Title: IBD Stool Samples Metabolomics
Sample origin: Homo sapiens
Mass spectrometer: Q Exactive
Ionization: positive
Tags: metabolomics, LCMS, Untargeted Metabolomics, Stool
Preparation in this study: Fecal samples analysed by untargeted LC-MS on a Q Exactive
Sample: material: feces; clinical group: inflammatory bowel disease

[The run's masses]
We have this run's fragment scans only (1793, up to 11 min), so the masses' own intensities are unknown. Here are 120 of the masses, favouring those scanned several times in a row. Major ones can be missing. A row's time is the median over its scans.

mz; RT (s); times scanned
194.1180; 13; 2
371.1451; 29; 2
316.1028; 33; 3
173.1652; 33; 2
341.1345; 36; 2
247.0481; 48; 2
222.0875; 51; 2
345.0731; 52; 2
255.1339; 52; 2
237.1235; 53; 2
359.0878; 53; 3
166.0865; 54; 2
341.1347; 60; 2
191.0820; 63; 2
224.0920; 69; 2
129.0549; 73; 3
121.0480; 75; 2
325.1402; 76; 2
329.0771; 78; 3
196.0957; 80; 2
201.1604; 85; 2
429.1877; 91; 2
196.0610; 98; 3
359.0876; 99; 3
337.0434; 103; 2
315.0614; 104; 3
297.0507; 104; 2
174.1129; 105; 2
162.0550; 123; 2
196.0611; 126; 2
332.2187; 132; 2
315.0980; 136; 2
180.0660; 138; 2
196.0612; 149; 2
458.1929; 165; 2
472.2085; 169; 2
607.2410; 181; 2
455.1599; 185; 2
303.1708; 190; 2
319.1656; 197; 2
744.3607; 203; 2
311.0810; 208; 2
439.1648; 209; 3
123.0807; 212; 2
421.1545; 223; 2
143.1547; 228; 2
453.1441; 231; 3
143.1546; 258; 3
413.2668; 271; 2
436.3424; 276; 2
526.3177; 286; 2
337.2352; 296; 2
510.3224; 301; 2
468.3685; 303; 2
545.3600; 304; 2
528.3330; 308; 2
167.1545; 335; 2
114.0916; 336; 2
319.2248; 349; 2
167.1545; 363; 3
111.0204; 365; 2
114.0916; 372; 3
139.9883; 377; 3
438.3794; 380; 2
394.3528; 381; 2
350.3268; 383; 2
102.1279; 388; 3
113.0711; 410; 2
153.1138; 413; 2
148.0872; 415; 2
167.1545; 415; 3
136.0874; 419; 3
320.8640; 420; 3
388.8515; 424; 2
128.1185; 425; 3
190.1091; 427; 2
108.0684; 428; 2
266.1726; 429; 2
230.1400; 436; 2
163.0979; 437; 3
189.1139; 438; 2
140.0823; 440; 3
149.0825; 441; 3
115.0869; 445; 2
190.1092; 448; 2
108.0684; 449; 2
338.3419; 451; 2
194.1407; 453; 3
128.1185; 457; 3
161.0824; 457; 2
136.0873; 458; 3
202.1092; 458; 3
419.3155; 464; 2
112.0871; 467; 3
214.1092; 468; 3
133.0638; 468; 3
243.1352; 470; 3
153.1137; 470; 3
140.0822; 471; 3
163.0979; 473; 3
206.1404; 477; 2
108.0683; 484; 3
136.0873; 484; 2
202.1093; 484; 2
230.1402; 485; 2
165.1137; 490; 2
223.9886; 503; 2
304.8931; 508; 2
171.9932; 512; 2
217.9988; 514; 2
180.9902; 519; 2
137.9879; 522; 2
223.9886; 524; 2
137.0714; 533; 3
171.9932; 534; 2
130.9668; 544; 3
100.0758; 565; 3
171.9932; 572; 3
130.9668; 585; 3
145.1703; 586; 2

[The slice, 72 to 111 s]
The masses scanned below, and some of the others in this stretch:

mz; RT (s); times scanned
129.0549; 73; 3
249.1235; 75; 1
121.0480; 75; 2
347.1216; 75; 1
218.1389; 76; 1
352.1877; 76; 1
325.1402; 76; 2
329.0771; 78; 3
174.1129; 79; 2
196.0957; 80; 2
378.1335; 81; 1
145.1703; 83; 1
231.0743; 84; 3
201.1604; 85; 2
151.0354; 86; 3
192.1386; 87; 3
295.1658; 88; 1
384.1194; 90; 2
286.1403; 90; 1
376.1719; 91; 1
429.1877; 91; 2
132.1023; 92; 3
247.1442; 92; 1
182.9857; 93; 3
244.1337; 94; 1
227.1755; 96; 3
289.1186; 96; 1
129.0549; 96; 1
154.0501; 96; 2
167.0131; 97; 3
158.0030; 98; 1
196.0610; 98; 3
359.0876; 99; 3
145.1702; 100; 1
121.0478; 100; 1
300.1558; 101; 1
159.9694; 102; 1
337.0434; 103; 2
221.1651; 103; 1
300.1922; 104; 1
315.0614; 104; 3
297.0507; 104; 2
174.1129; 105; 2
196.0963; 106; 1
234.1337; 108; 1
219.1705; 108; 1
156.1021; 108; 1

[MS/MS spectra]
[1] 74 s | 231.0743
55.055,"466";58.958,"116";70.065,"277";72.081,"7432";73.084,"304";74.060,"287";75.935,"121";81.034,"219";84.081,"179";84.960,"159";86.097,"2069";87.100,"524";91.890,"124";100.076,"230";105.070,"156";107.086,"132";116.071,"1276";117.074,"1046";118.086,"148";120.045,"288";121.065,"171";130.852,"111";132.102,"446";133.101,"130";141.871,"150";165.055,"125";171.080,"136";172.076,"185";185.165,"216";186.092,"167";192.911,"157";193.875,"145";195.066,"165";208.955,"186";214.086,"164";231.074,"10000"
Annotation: Ion formula C10H12N2NaO3+; adduct and structure open. Another ion of the same compound would help confirm this. Estimated probability 0.96.
Assigned peaks:
- 55.055 C4H7+
- 72.081 C4H10N+
- 116.071 C5H10NO2+
- 231.074 C10H12N2NaO3+ precursor

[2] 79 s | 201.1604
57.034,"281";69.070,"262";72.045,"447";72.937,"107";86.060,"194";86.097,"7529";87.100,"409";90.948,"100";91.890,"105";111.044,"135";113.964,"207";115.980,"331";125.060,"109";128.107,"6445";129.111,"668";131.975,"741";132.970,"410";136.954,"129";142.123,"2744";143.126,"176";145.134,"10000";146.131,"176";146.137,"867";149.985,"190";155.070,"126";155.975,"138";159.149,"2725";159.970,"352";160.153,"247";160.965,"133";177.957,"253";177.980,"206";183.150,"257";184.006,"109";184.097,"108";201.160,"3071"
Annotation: Level 2: C10H20N2O2 | [M+H]+ | C(=O)(CC)NCCCCCNC(C)=O.
Assigned peaks:
- 57.034 C3H5O+
- 69.070 C5H9+
- 72.045 C3H6NO+
- 86.060 C4H8NO+
- 86.097 C5H12N+
- 128.107 C7H14NO+ loss of C3H7NO
- 142.123 C8H16NO+ loss of C2H5NO
- 145.134 C7H17N2O+ loss of C3H4O
- 159.149 C8H19N2O+ loss of C2H2O
- 183.150 C10H19N2O+ loss of H2O
- 201.160 C10H21N2O2+ precursor

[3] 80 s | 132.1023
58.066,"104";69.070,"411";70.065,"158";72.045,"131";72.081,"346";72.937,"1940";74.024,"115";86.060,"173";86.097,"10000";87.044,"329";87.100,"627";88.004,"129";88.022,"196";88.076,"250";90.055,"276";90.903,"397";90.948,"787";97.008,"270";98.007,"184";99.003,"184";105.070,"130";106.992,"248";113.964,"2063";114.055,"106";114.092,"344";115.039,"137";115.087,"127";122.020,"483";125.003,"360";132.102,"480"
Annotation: C6H14NO2+; most likely C6H13NO2 as [M+H]+. No structure assigned. Estimated probability 0.99. Class: Carboxylic acids and derivatives.
Assigned peaks:
- 69.070 C5H9+ loss of CH5NO2
- 86.097 C5H12N+ loss of CH2O2
- 132.102 C6H14NO2+ precursor
Structure candidates for C6H13NO2 [M+H]+, most likely first:
- Leucine, CC(C)CC(N)C(=O)O: 29%
- Isoleucine, CCC(C)C(N)C(=O)O: 12%
- Norleucine, CCCCC(N)C(=O)O: 5%
- other: 54%

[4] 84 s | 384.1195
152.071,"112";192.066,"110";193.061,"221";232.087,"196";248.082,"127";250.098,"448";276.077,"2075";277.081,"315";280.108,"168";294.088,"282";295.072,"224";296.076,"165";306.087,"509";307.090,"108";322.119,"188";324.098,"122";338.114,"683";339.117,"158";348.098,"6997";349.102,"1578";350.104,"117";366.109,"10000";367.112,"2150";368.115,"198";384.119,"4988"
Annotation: C19H18N3O6+; most likely C19H17N3O6 as [M+H]+. No structure assigned. Estimated probability 0.81.
Assigned peaks:
- 250.098 C15H12N3O+
- 276.077 C16H10N3O2+
- 306.087 C17H12N3O3+ loss of C2H6O3
- 338.114 C18H16N3O4+ loss of CH2O2
- 348.098 C19H14N3O4+ loss of 2 H2O
- 366.109 C19H16N3O5+ loss of H2O
- 384.119 C19H18N3O6+ precursor

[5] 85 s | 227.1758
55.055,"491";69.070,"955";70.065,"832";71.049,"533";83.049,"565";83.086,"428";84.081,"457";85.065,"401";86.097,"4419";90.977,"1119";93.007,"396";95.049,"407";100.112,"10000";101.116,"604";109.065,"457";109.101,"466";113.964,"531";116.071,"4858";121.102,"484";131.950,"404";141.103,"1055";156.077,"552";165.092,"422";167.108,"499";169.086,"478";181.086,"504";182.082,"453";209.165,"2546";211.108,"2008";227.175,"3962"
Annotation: Ion formula C12H23N2O2+; adduct and structure open. Estimated probability 0.94.
Assigned peaks:
- 55.055 C4H7+
- 69.070 C5H9+
- 70.065 C4H8N+
- 71.049 C4H7O+
- 83.049 C5H7O+
- 83.086 C6H11+
- 84.081 C5H10N+
- 85.065 C5H9O+
- 86.097 C5H12N+
- 95.049 C6H7O+
- 100.112 C6H14N+
- 109.065 C7H9O+
- 109.101 C8H13+
- 116.071 C5H10NO2+
- 121.102 C9H13+
- 141.103 C7H13N2O+ loss of C5H10O
- 167.108 C10H15O2+ loss of C2H8N2
- 209.165 C12H21N2O+ loss of H2O
- 227.175 C12H23N2O2+ precursor

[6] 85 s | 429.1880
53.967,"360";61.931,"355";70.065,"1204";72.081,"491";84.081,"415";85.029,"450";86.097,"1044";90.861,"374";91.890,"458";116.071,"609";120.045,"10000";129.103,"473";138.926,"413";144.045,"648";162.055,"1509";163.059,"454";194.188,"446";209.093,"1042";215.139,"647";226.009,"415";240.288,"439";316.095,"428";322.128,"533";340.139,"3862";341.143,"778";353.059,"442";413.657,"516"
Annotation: Candidate ion formulas, none certain: C19H29N2O9+, score 0.10. Small ions: 116.071 C5H10NO2+, 86.097 C5H12N+, 70.065 C4H8N+.

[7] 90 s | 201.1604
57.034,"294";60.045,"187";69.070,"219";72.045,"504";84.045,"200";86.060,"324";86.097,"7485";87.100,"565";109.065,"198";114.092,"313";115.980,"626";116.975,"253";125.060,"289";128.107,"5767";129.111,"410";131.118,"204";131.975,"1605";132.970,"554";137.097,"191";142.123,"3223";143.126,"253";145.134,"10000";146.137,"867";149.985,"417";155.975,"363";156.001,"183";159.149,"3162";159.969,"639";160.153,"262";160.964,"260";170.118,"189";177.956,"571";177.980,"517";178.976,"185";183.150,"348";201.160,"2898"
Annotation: [M+H]+ of C10H20N2O2; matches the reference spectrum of CCC(=O)NCCCCCNC(C)=O.
Assigned peaks:
- 57.034 C3H5O+
- 60.045 C2H6NO+
- 69.070 C5H9+
- 72.045 C3H6NO+
- 84.045 C4H6NO+
- 86.060 C4H8NO+
- 86.097 C5H12N+
- 114.092 C6H12NO+ loss of C4H9NO
- 128.107 C7H14NO+ loss of C3H7NO
- 131.118 C6H15N2O+ loss of C4H6O
- 142.123 C8H16NO+ loss of C2H5NO
- 145.134 C7H17N2O+ loss of C3H4O
- 159.149 C8H19N2O+ loss of C2H2O
- 183.150 C10H19N2O+ loss of H2O
- 201.160 C10H21N2O2+ precursor

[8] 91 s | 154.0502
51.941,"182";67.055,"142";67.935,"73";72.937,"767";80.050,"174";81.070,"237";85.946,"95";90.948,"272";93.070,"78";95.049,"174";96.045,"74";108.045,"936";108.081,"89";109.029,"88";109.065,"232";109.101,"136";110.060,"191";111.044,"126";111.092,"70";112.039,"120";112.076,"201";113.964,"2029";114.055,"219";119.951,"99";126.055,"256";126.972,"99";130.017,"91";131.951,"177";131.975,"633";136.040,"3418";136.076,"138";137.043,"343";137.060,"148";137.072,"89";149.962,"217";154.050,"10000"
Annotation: C7H8NO3+; most likely C7H7NO3 as [M+H]+. No structure assigned. Estimated probability 0.96. Class: Benzene and substituted derivatives.
Assigned peaks:
- 67.055 C5H7+ loss of C2HNO3
- 80.050 C5H6N+ loss of C2H2O3
- 95.049 C6H7O+ loss of CHNO2
- 108.045 C6H6NO+ loss of CH2O2
- 110.060 C6H8NO+ loss of CO2
- 126.055 C6H8NO2+ loss of CO
- 136.040 C7H6NO2+ loss of H2O
- 154.050 C7H8NO3+ precursor
Structure candidates for C7H7NO3 [M+H]+, most likely first:
- 5-Aminosalicylic acid, Nc1ccc(O)c(C(=O)O)c1: 16%
- Iso-maleimycin, O=C1NC(=O)C2=C1CC(O)C2: 6%
- 2-Amino-5-hydroxybenzoic acid, Nc1ccc(O)cc1C(=O)O: 6%
- 3-Hydroxyanthranilic acid, Nc1c(O)cccc1C(=O)O: 6%
- other: 66%

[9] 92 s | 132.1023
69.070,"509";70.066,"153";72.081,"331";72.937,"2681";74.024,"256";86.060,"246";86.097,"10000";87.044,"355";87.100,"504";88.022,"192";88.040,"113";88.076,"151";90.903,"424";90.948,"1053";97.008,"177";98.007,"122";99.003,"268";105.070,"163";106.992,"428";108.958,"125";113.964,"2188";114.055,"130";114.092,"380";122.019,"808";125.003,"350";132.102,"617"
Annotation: C6H14NO2+; most likely C6H13NO2 as [M+H]+. No structure assigned. Estimated probability 0.99.
Assigned peaks:
- 69.070 C5H9+ loss of CH5NO2
- 86.097 C5H12N+ loss of CH2O2
- 132.102 C6H14NO2+ precursor
Structure candidates for C6H13NO2 [M+H]+, most likely first:
- Leucine, CC(C)CC(N)C(=O)O: 29%
- Isoleucine, CCC(C)C(N)C(=O)O: 12%
- Norleucine, CCCCC(N)C(=O)O: 5%
- other: 54%

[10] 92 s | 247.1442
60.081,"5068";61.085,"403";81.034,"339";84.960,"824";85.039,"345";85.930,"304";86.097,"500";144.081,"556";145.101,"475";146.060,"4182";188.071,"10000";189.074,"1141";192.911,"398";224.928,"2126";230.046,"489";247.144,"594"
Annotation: C14H18N2O2, seen as [M+H]+. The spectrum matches Hypaphorine, C[N+](C)(C)C(Cc1c[nH]c2ccccc12)C(=O)[O-] (MSI level 2). A positional isomer or stereoisomer could give the same spectrum.
Assigned peaks:
- 60.081 C3H10N+ protonated trimethylamine
- 144.081 C10H10N+
- 146.060 C9H8NO+
- 188.071 C11H10NO2+ loss of C3H9N
- 247.144 C14H19N2O2+ precursor

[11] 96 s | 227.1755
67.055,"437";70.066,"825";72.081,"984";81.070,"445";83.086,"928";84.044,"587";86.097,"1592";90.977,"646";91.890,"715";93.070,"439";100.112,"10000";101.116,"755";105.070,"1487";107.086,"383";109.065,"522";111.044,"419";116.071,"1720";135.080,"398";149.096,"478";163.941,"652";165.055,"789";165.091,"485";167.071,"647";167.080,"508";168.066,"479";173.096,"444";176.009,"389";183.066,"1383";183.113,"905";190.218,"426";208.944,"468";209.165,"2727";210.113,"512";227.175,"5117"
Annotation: C12H23N2O2+; most likely C12H22N2O2 as [M+H]+. No structure assigned. Estimated probability 0.73.
Assigned peaks:
- 67.055 C5H7+
- 70.066 C4H8N+
- 72.081 C4H10N+
- 81.070 C6H9+
- 83.086 C6H11+
- 84.044 C4H6NO+
- 86.097 C5H12N+
- 93.070 C7H9+
- 100.112 C6H14N+
- 105.070 C8H9+
- 109.065 C7H9O+
- 111.044 C6H7O2+
- 116.071 C5H10NO2+
- 149.096 C10H13O+
- 183.113 C9H15N2O2+ loss of C3H8
- 209.165 C12H21N2O+ loss of H2O
- 227.175 C12H23N2O2+ precursor
Structure candidates for C12H22N2O2 [M+H]+, most likely first:
- 1,8-diazacyclotetradecane-2,7-dione, O=C1CCCCC(=O)NCCCCCCN1: 35%
- other: 65%

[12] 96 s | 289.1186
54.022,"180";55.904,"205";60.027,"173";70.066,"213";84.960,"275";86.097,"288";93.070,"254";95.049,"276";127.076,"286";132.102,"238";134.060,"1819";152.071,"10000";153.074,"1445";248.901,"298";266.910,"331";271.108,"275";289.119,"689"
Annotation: C15H17N2O4+; most likely C15H16N2O4 as [M+H]+. No structure assigned. Estimated probability 0.70.
Assigned peaks:
- 134.060 C8H8NO+
- 152.071 C8H10NO2+
- 289.119 C15H17N2O4+ precursor

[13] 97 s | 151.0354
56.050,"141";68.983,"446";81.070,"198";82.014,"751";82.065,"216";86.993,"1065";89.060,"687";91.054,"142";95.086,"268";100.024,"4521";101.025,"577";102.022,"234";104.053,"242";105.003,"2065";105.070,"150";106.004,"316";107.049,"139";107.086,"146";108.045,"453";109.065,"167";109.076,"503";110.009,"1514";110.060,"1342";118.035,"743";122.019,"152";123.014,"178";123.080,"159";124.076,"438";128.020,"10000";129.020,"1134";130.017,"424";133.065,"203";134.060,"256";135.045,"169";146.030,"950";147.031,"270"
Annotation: Reads as magnesium adduct ion (MgC5H7N2O2+). Estimated probability 0.79.

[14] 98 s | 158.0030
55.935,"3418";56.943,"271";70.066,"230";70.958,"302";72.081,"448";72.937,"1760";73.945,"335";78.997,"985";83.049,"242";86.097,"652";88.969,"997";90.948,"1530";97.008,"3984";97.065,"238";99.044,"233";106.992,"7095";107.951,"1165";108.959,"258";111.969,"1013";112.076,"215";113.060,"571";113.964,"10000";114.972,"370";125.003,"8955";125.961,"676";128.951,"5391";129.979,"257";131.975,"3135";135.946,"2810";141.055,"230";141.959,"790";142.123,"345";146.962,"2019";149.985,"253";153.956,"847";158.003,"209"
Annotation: Reads as inorganic or metal-containing ion. Estimated probability 0.80.

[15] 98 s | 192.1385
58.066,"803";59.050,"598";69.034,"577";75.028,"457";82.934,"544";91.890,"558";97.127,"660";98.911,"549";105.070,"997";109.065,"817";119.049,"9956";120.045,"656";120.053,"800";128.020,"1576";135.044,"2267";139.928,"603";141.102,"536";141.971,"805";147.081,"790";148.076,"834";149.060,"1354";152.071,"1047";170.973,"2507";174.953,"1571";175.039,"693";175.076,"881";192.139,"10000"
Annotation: Ion formula C12H18NO+; adduct and structure open. Estimated probability 0.99. Class: Benzene and substituted derivatives.
Assigned peaks:
- 58.066 C3H8N+
- 59.050 C3H7O+
- 69.034 C4H5O+
- 105.070 C8H9+ loss of C4H9NO
- 109.065 C7H9O+ loss of C5H9N
- 119.049 C8H7O+ loss of C4H11N
- 120.045 C7H6NO+ loss of C5H12
- 147.081 C10H11O+ loss of C2H7N
- 148.076 C9H10NO+ loss of C3H8
- 192.139 C12H18NO+ precursor

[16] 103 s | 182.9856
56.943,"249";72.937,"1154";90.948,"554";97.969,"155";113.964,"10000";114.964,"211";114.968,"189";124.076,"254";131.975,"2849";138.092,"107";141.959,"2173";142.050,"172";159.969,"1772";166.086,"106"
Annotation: Reads as inorganic or metal-containing ion. Estimated probability 0.80.

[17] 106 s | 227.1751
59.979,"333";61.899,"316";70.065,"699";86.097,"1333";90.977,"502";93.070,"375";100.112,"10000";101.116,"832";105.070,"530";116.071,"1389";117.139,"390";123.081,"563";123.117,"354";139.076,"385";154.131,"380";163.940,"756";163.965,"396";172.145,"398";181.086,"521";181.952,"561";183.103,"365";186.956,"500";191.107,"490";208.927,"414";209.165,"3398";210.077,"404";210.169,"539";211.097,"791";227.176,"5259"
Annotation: C12H23N2O2+; most likely C12H22N2O2 as [M+H]+. No structure assigned. Estimated probability 0.81.
Assigned peaks:
- 70.065 C4H8N+
- 86.097 C5H12N+
- 100.112 C6H14N+
- 105.070 C8H9+
- 116.071 C5H10NO2+
- 123.081 C8H11O+
- 209.165 C12H21N2O+ loss of H2O
- 227.176 C12H23N2O2+ precursor
Structure candidates for C12H22N2O2 [M+H]+, most likely first:
- 1,8-diazacyclotetradecane-2,7-dione, O=C1CCCCC(=O)NCCCCCCN1: 6%
- Cyclo(L-leucyl-leucyl), CC(C)CC1NC(=O)C(CC(C)C)NC1=O: 5%
- other: 89%

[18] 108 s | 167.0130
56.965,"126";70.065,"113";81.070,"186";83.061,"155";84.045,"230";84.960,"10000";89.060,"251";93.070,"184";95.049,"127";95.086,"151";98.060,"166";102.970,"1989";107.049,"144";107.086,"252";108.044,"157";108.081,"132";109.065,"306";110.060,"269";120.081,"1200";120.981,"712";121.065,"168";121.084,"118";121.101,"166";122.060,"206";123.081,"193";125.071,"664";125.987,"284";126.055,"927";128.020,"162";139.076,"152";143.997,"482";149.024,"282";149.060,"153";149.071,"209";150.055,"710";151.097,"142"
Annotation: Reads as calcium adduct ion (CaC5H7N2O2+). Estimated probability 0.65.

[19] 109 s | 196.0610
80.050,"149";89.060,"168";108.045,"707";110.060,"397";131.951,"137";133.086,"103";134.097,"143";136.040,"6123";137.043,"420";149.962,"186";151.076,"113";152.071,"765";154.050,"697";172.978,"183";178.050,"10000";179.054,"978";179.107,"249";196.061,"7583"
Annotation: C9H10NO4+; most likely C9H9NO4 as [M+H]+. No structure assigned. Estimated probability 0.97.
Assigned peaks:
- 108.045 C6H6NO+ loss of C3H4O3
- 136.040 C7H6NO2+ loss of C2H4O2
- 152.071 C8H10NO2+ loss of CO2
- 154.050 C7H8NO3+ loss of C2H2O
- 178.050 C9H8NO3+ loss of H2O
- 196.061 C9H10NO4+ precursor

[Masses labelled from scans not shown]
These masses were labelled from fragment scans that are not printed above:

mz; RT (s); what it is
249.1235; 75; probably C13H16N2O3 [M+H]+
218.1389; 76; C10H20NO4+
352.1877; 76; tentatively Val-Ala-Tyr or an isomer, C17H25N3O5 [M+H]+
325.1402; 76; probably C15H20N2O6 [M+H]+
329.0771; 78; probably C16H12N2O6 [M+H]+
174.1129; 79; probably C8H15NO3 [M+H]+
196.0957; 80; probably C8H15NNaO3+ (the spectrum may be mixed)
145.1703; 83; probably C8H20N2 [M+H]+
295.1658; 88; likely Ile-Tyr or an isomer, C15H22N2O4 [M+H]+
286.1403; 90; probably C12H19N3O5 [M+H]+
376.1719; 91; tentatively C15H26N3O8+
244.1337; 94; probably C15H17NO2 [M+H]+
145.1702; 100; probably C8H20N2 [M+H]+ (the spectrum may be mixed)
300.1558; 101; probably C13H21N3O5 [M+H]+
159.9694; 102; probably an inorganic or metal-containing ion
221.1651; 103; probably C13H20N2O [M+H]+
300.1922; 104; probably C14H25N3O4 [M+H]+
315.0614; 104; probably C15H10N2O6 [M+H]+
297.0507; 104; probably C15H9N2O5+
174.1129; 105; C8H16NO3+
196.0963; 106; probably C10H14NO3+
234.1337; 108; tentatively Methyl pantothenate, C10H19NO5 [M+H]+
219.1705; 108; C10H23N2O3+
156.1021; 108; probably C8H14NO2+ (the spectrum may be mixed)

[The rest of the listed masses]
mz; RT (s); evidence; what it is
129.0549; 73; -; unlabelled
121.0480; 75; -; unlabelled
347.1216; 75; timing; probably [M+Na]+ of the molecule that gives 325.1402 (C15H20N2O6)
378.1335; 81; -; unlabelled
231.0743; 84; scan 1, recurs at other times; probably C10H12N2NaO3+ (perhaps background, or a peak's tail)
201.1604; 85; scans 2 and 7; putatively CCC(=O)NCCCCCNC(C)=O, C10H20N2O2 [M+H]+
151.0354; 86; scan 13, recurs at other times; probably a magnesium adduct ion (perhaps background, or a peak's tail)
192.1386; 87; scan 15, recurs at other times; C12H18NO+ (perhaps background, or a peak's tail)
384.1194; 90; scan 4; probably C19H17N3O6 [M+H]+
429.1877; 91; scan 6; unlabelled
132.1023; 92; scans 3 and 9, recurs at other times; probably C6H13NO2 [M+H]+ (perhaps background, or a peak's tail)
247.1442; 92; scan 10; putatively Hypaphorine, C14H18N2O2 [M+H]+
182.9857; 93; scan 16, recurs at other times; probably an inorganic or metal-containing ion (perhaps background, or a peak's tail)
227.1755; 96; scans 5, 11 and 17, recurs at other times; probably C12H22N2O2 [M+H]+ (perhaps background, or a peak's tail)
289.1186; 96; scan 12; probably C15H16N2O4 [M+H]+
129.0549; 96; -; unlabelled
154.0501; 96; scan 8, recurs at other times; probably C7H7NO3 [M+H]+ (perhaps background, or a peak's tail)
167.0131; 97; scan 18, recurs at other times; probably a calcium adduct ion (perhaps background, or a peak's tail)
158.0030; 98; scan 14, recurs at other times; probably an inorganic or metal-containing ion (perhaps background, or a peak's tail)
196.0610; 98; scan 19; probably C9H9NO4 [M+H]+
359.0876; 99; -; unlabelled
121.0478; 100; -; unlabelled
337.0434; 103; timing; probably [M+Na]+ of the molecule that gives 315.0614 (C15H10N2O6)

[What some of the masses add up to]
- At 76 s, 2 masses probably come from one molecule, C15H20N2O6: 325.1402 [M+H]+ and 347.1216 [M+Na]+.
- At 104 s, 2 masses probably come from one molecule, C15H10N2O6: 315.0614 [M+H]+ and 337.0434 [M+Na]+.